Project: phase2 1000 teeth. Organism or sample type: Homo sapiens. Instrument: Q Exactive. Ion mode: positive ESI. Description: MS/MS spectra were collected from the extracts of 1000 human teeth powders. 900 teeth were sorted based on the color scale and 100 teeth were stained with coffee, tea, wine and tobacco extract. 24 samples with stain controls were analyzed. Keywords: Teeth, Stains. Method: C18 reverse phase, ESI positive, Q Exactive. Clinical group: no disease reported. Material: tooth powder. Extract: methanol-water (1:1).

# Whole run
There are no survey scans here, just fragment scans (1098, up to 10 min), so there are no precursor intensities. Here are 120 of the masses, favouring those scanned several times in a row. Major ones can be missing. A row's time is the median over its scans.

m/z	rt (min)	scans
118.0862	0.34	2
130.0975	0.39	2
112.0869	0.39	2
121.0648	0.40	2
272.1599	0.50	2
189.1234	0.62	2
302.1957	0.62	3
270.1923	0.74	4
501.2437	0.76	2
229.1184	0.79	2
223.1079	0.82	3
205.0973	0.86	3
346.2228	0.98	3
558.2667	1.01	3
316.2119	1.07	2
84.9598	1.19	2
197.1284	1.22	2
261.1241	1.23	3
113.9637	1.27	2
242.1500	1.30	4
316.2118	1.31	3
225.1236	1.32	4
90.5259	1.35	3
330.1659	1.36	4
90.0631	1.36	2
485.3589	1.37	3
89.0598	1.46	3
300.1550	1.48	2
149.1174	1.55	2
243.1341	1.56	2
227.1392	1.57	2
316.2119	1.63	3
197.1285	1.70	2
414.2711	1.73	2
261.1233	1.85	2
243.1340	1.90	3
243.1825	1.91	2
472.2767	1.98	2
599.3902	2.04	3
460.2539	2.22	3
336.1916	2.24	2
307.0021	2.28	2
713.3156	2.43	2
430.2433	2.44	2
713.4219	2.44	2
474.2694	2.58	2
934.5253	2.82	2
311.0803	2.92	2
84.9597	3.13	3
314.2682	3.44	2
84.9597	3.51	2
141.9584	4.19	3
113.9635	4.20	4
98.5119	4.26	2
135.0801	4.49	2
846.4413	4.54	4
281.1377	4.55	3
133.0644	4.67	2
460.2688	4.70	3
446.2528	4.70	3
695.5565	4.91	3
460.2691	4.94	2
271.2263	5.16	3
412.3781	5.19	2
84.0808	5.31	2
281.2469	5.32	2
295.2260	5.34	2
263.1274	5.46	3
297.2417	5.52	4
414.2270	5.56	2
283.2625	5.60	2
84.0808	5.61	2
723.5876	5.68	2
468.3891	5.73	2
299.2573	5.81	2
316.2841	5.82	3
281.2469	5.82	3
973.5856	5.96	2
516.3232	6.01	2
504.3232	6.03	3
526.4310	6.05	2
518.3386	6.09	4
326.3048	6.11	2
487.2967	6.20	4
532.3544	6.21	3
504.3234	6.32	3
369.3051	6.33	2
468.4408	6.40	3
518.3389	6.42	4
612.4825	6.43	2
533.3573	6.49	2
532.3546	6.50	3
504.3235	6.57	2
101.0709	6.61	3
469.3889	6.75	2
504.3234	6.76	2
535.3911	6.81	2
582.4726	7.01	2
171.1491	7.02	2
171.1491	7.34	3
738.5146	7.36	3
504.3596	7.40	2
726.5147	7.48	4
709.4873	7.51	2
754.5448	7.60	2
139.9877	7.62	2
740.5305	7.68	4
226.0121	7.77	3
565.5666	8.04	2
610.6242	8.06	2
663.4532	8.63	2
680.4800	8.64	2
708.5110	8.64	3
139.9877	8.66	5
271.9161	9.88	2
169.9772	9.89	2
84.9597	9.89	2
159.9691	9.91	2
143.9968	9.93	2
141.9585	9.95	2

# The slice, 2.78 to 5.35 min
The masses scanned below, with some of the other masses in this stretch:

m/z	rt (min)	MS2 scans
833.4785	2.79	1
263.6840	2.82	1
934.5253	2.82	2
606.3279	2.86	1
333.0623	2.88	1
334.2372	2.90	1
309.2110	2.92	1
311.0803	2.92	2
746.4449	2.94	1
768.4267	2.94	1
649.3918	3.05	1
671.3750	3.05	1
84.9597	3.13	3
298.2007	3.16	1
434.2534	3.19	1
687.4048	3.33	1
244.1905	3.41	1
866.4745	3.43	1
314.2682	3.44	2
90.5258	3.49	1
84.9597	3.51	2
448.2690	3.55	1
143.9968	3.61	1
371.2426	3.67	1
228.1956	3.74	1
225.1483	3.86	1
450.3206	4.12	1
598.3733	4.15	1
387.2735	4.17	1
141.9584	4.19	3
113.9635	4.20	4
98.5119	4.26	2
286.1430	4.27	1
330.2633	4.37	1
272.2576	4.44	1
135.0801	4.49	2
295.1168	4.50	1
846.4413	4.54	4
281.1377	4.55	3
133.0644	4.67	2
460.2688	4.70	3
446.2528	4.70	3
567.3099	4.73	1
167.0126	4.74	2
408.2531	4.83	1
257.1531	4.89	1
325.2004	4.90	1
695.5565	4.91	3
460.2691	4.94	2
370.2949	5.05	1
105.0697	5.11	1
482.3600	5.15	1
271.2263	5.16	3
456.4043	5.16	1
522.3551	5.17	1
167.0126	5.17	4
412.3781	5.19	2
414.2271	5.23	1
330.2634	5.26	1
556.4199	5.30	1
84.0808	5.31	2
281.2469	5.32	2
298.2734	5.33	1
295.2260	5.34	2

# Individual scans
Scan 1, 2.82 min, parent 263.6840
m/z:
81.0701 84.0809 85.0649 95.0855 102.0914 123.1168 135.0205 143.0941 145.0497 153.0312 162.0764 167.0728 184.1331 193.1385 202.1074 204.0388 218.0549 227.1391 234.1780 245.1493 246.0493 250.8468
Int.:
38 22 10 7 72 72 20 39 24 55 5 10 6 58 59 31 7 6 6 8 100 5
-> No annotation.

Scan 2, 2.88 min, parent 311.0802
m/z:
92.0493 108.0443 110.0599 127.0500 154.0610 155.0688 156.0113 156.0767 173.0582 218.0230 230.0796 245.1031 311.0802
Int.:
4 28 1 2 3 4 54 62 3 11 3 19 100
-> [M+H]+, C12H14N4O4S, COc1cc(NS(=O)(=O)c2ccc(N)cc2)nc(OC)n1, Sulfadimethoxine [level 2].
Annotated peaks: m/z 311.0802 precursor; m/z 245.1031 C12H13N4O2+; m/z 218.0230 C6H8N3O4S+ (piece *S(=O)(=O)Nc1cc(OC)nc(OC)n1); m/z 156.0767 C6H10N3O2+ (piece *Nc1cc(OC)nc(OC)n1); m/z 156.0113 C6H6NO2S+ (piece *S(=O)(=O)c1ccc(N)cc1); m/z 154.0610 C6H8N3O2+ (piece *Nc1cc(OC)nc(OC)n1); m/z 127.0500 C5H7N2O2+; m/z 110.0599 C6H8NO+; m/z 108.0443 C6H6NO+; m/z 92.0493 C6H6N+ (piece *c1ccc(N)cc1)

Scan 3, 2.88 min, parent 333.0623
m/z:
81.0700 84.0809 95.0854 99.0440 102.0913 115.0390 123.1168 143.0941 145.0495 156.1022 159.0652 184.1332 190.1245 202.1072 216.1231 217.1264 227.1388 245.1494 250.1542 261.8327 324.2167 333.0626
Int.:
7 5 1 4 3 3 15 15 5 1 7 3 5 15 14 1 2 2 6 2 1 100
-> Appears at about the same time as scan 2, and the two masses fit one molecule, C12H14N4O4S, as [M+H]+ there and [M+Na]+ here. So this ion is probably C12H14N4NaO4S+.

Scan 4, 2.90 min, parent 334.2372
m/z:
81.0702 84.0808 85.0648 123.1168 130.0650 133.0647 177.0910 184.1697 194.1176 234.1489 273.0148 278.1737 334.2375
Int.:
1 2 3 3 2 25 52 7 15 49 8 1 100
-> Likely formula C20H31NO3 ([M+H]+, ion C20H32NO3+). (p = 0.88).
Annotated peaks: m/z 334.2375 precursor; m/z 234.1489 C14H20NO2+; m/z 194.1176 C11H16NO2+; m/z 184.1697 C11H22NO+; m/z 177.0910 C11H13O2+; m/z 133.0647 C9H9O+; m/z 123.1168 C9H15+; m/z 85.0648 C5H9O+; m/z 84.0808 C5H10N+

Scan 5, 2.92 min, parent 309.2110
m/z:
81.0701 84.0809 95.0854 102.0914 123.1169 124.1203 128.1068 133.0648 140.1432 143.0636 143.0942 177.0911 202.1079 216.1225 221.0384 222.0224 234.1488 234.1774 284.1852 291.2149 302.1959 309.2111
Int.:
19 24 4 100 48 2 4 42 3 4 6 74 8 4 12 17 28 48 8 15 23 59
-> Low-mass fragments fit 123.1169 C9H15+, 84.0809 C5H10N+, 81.0701 C6H9+. Commonly read as 84.0809 (lysine or pipecolate immonium), though other structures fit.

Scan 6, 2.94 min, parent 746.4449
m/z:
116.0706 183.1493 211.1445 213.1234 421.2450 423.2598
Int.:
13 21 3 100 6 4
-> Best ion formula, uncertain: C37H60N7O9+. (p = 0.57).
Annotated peaks: m/z 213.1234 C10H17N2O3+; m/z 183.1493 C10H19N2O+; m/z 116.0706 C5H10NO2+

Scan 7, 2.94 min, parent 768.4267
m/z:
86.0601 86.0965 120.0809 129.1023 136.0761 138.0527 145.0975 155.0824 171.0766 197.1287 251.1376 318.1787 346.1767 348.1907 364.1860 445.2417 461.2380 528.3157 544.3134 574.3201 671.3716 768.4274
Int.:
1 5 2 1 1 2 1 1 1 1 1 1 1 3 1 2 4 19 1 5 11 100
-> Low-mass fragments fit 120.0809 C8H10N+, 86.0965 C5H12N+. Commonly read as 86.0965 (leucine or isoleucine immonium), though other structures fit.

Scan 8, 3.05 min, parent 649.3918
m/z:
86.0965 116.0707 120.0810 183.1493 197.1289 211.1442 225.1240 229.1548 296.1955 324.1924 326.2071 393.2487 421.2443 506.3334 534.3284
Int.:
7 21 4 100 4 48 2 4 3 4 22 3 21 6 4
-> Low-mass fragments fit 116.0707 C5H10NO2+, 86.0965 C5H12N+.

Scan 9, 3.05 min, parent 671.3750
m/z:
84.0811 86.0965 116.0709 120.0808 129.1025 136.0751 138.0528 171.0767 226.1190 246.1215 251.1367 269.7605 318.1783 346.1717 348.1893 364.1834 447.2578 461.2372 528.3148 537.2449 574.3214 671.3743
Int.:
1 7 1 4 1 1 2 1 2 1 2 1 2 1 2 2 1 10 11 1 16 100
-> Low-mass fragments fit 120.0808 C8H10N+, 86.0965 C5H12N+, 84.0811 C5H10N+. Commonly read as 120.0808 (phenylalanine immonium), 86.0965 (leucine or isoleucine immonium), though other structures fit.

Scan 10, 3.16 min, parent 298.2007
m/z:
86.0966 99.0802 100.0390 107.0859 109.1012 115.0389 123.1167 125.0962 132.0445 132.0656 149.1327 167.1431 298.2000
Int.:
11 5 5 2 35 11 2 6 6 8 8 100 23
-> Best ion formula, uncertain: C16H28NO4+. (p = 0.85).
Annotated peaks: m/z 298.2000 precursor; m/z 167.1431 C11H19O+; m/z 149.1327 C11H17+; m/z 132.0656 C5H10NO3+; m/z 132.0445 C8H6NO+; m/z 125.0962 C8H13O+; m/z 115.0389 C5H7O3+; m/z 109.1012 C8H13+; m/z 100.0390 C4H6NO2+; m/z 99.0802 C6H11O+; m/z 86.0966 C5H12N+

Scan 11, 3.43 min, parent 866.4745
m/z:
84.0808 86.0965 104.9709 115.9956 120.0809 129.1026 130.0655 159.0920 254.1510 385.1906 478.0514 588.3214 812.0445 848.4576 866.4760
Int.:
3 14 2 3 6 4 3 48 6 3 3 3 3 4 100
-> Low-mass fragments fit 159.0920 C10H11N2+, 130.0655 C9H8N+, 129.1026 C6H13N2O+, 120.0809 C8H10N+, 86.0965 C5H12N+, 84.0808 C5H10N+. Commonly read as 159.0920 (tryptophan immonium), 86.0965 (leucine or isoleucine immonium), though other structures fit.

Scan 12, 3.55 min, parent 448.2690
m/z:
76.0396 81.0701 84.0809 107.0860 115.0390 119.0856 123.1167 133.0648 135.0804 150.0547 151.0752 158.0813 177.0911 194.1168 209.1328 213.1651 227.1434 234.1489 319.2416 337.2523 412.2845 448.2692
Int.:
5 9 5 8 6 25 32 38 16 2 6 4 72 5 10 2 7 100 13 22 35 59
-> Best ion formula, uncertain: C25H38NO6+. (p = 0.66).
Annotated peaks: m/z 448.2692 precursor; m/z 337.2523 C24H33O+; m/z 319.2416 C24H31+; m/z 234.1489 C14H20NO2+; m/z 227.1434 C16H19O+; m/z 209.1328 C16H17+; m/z 194.1168 C11H16NO2+; m/z 177.0911 C11H13O2+; m/z 158.0813 C7H12NO3+; m/z 151.0752 C9H11O2+; m/z 135.0804 C9H11O+; m/z 133.0648 C9H9O+; m/z 123.1167 C9H15+; m/z 119.0856 C9H11+; m/z 115.0390 C5H7O3+; m/z 107.0860 C8H11+; m/z 84.0809 C5H10N+; m/z 81.0701 C6H9+; m/z 76.0396 C2H6NO2+

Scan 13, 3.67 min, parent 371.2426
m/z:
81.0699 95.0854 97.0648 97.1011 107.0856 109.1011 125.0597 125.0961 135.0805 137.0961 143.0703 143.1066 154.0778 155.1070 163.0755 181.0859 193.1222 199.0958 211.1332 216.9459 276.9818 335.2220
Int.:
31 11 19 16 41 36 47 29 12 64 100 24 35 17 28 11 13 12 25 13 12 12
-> Best ion formula, uncertain: C20H35O6+. (p = 0.88).
Annotated peaks: m/z 335.2220 C20H31O4+; m/z 211.1332 C12H19O3+; m/z 199.0958 C10H15O4+; m/z 193.1222 C12H17O2+; m/z 181.0859 C10H13O3+; m/z 163.0755 C10H11O2+; m/z 155.1070 C9H15O2+; m/z 154.0778 C12H10+•; m/z 143.1066 C8H15O2+; m/z 143.0703 C7H11O3+; m/z 137.0961 C9H13O+; m/z 135.0805 C9H11O+; m/z 125.0961 C8H13O+; m/z 125.0597 C7H9O2+; m/z 109.1011 C8H13+; m/z 107.0856 C8H11+; m/z 97.1011 C7H13+; m/z 97.0648 C6H9O+; m/z 95.0854 C7H11+; m/z 81.0699 C6H9+

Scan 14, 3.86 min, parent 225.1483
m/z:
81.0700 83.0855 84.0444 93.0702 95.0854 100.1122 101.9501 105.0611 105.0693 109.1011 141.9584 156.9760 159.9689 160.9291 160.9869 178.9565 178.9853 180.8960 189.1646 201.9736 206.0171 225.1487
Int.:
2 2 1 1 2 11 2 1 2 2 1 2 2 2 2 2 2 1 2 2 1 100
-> Ion formula C13H21O3+; adduct and structure open. A better scan would help confirm this.

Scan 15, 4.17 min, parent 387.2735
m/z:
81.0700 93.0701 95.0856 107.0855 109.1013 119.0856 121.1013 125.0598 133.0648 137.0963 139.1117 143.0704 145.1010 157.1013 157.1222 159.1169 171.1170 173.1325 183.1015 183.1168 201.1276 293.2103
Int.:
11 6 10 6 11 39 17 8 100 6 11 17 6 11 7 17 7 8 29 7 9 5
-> Likely formula C21H38O6 ([M+H]+, ion C21H39O6+). (p = 0.84).
Annotated peaks: m/z 293.2103 C18H29O3+; m/z 201.1276 C14H17O+; m/z 183.1168 C14H15+; m/z 183.1015 C10H15O3+; m/z 173.1325 C13H17+; m/z 171.1170 C13H15+; m/z 159.1169 C12H15+; m/z 157.1222 C9H17O2+; m/z 157.1013 C12H13+; m/z 145.1010 C11H13+; m/z 143.0704 C7H11O3+; m/z 139.1117 C9H15O+; m/z 137.0963 C9H13O+; m/z 133.0648 C9H9O+; m/z 125.0598 C7H9O2+; m/z 121.1013 C9H13+; m/z 119.0856 C9H11+; m/z 109.1013 C8H13+; m/z 107.0855 C8H11+; m/z 95.0856 C7H11+; m/z 93.0701 C7H9+; m/z 81.0700 C6H9+

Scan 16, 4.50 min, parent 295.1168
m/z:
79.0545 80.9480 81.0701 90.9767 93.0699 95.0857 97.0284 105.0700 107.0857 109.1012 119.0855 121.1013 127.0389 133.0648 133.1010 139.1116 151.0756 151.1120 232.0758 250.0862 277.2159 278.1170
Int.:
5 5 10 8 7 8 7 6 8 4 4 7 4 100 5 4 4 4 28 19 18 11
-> Ion formula C15H19O6+; adduct and structure open. A better scan would help confirm this. (p = 0.91).
Annotated peaks: m/z 151.1120 C10H15O+; m/z 151.0756 C9H11O2+; m/z 133.1010 C10H13+; m/z 133.0648 C9H9O+; m/z 127.0389 C6H7O3+; m/z 121.1013 C9H13+; m/z 109.1012 C8H13+; m/z 107.0857 C8H11+; m/z 105.0700 C8H9+; m/z 97.0284 C5H5O2+; m/z 95.0857 C7H11+; m/z 93.0699 C7H9+; m/z 81.0701 C6H9+; m/z 79.0545 C6H7+

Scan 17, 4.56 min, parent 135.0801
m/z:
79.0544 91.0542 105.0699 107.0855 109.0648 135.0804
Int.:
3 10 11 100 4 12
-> Likely formula C9H10O ([M+H]+, ion C9H11O+). (p = 0.88).
Ranked candidates for C9H10O [M+H]+: 0.15 3,4-Dimethylbenzaldehyde, Cc1ccc(C=O)cc1C; 0.07 2,4-Dimethylbenzaldehyde, Cc1ccc(C=O)c(C)c1; 0.04 3,5-Dimethylbenzaldehyde, Cc1cc(C)cc(C=O)c1; 0.74 not listed
Annotated peaks: m/z 135.0804 precursor; m/z 109.0648 C7H9O+; m/z 107.0855 C8H11+; m/z 105.0699 C8H9+; m/z 91.0542 C7H7+

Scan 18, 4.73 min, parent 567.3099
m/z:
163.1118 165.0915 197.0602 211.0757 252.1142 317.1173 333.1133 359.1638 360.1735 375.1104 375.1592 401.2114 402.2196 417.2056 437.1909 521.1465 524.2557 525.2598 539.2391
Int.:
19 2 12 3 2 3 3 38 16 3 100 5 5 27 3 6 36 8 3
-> Ranked ion formulas (unconfirmed): C37H43O5+, score 0.26.

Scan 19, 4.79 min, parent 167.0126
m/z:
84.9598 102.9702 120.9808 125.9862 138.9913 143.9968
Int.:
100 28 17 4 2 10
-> Likely inorganic or metal-containing ion. (p = 0.80)

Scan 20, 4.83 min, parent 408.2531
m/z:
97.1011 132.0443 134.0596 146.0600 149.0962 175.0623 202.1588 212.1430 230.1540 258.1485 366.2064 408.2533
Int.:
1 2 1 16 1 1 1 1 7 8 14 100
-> Likely formula C26H33NO3 ([M+H]+, ion C26H34NO3+). (p = 0.88).
Annotated peaks: m/z 408.2533 precursor; m/z 366.2064 C23H28NO3+; m/z 258.1485 C16H20NO2+; m/z 230.1540 C15H20NO+; m/z 212.1430 C15H18N+; m/z 202.1588 C14H20N+; m/z 146.0600 C9H8NO+; m/z 134.0596 C8H8NO+; m/z 132.0443 C8H6NO+; m/z 97.1011 C7H13+

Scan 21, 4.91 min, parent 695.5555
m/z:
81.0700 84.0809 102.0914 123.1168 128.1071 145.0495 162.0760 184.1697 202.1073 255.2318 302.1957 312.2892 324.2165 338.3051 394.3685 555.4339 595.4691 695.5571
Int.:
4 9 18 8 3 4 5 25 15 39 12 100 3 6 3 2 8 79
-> Low-mass fragments fit 123.1168 C9H15+, 84.0809 C5H10N+. Ranked ion formulas (unconfirmed): C40H75N2O7+, score 0.26.

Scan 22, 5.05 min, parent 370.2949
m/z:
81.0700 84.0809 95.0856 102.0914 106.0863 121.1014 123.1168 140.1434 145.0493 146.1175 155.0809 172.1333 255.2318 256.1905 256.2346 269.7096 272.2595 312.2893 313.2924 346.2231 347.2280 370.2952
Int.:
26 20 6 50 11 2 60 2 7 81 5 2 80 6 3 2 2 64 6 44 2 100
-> Best ion formula, uncertain: C21H40NO4+. (p = 0.84).
Annotated peaks: m/z 370.2952 precursor; m/z 312.2893 C19H38NO2+; m/z 256.1905 C14H26NO3+; m/z 255.2318 C16H31O2+; m/z 146.1175 C7H16NO2+; m/z 145.0493 C6H9O4+; m/z 123.1168 C9H15+; m/z 106.0863 C4H12NO2+; m/z 102.0914 C5H12NO+; m/z 95.0856 C7H11+; m/z 84.0809 C5H10N+; m/z 81.0700 C6H9+

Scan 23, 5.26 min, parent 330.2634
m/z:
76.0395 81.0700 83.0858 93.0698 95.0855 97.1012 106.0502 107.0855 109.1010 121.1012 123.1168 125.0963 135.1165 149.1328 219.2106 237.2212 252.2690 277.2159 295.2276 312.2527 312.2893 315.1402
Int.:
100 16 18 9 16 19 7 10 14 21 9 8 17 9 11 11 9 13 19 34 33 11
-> [M+H]+ of C18H35NO4; a weak lead is 3-hydroxyhexadecanoyl glycine, CCCCCCCCCCCCCC(O)CC(=O)NCC(=O)O or something close to it. (p = 0.59).
Annotated peaks: m/z 312.2527 C18H34NO3+; m/z 295.2276 C18H31O3+; m/z 277.2159 C18H29O2+; m/z 252.2690 C17H34N+; m/z 237.2212 C16H29O+; m/z 219.2106 C16H27+; m/z 149.1328 C11H17+; m/z 135.1165 C10H15+; m/z 125.0963 C8H13O+; m/z 123.1168 C9H15+; m/z 121.1012 C9H13+; m/z 109.1010 C8H13+; m/z 107.0855 C8H11+; m/z 106.0502 C3H8NO3+; m/z 97.1012 C7H13+; m/z 95.0855 C7H11+; m/z 93.0698 C7H9+; m/z 83.0858 C6H11+; m/z 81.0700 C6H9+; m/z 76.0395 C2H6NO2+

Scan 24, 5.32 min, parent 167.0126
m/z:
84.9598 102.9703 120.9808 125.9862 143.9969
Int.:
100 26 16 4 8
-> Likely inorganic or metal-containing ion. (p = 0.80)

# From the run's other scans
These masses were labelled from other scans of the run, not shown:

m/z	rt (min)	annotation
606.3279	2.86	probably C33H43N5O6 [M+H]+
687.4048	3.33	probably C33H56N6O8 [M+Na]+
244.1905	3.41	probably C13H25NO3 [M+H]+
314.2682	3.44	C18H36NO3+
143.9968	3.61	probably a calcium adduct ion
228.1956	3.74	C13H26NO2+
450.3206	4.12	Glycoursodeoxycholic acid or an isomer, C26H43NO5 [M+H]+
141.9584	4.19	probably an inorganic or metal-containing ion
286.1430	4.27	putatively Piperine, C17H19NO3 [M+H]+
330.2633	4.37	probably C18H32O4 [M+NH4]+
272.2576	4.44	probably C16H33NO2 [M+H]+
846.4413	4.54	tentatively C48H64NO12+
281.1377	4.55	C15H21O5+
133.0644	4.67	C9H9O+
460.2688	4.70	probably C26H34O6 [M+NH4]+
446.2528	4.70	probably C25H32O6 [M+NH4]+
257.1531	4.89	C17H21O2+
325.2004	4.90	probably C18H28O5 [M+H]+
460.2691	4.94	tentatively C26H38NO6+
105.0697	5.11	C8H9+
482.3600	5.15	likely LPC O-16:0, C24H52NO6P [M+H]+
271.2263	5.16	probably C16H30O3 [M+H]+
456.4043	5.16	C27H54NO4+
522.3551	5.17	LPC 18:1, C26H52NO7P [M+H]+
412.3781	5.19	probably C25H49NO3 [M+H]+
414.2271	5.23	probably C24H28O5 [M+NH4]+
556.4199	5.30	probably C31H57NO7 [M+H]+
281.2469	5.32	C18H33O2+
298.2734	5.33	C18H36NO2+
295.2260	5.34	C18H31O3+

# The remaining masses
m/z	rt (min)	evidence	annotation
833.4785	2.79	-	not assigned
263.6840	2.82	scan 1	not assigned
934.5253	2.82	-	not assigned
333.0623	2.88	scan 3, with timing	probably [M+Na]+ of the molecule that gives 311.0803 (putatively Sulfadimethoxine), often an added standard
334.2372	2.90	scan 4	probably C20H31NO3 [M+H]+
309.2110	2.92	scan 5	not assigned
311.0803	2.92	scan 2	putatively Sulfadimethoxine, C12H14N4O4S [M+H]+, often an added standard
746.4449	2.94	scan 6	tentatively C37H60N7O9+
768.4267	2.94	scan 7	not assigned
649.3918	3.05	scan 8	not assigned
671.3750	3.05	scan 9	not assigned
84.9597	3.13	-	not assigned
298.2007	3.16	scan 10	tentatively C16H28NO4+
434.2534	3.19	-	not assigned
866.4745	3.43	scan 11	not assigned
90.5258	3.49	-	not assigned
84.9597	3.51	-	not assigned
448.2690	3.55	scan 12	tentatively C25H38NO6+
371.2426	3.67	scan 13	tentatively C20H35O6+
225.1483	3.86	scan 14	probably C13H21O3+
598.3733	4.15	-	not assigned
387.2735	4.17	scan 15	probably C21H38O6 [M+H]+
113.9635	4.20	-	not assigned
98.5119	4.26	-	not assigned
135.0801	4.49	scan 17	probably C9H10O [M+H]+
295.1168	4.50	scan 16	probably C15H19O6+
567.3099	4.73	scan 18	not assigned
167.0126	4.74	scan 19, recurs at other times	probably an inorganic or metal-containing ion (perhaps background, or a peak's tail)
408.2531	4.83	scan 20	probably C26H33NO3 [M+H]+
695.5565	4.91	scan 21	not assigned
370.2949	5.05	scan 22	tentatively C21H40NO4+
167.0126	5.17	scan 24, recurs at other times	probably an inorganic or metal-containing ion (perhaps background, or a peak's tail)
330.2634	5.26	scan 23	tentatively 3-hydroxyhexadecanoyl glycine or an isomer, C18H35NO4 [M+H]+
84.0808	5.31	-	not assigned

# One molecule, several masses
- At 2.92 min, 2 masses probably come from one molecule, putatively Sulfadimethoxine (C12H14N4O4S), often an added standard: 311.0803 [M+H]+ and 333.0623 [M+Na]+.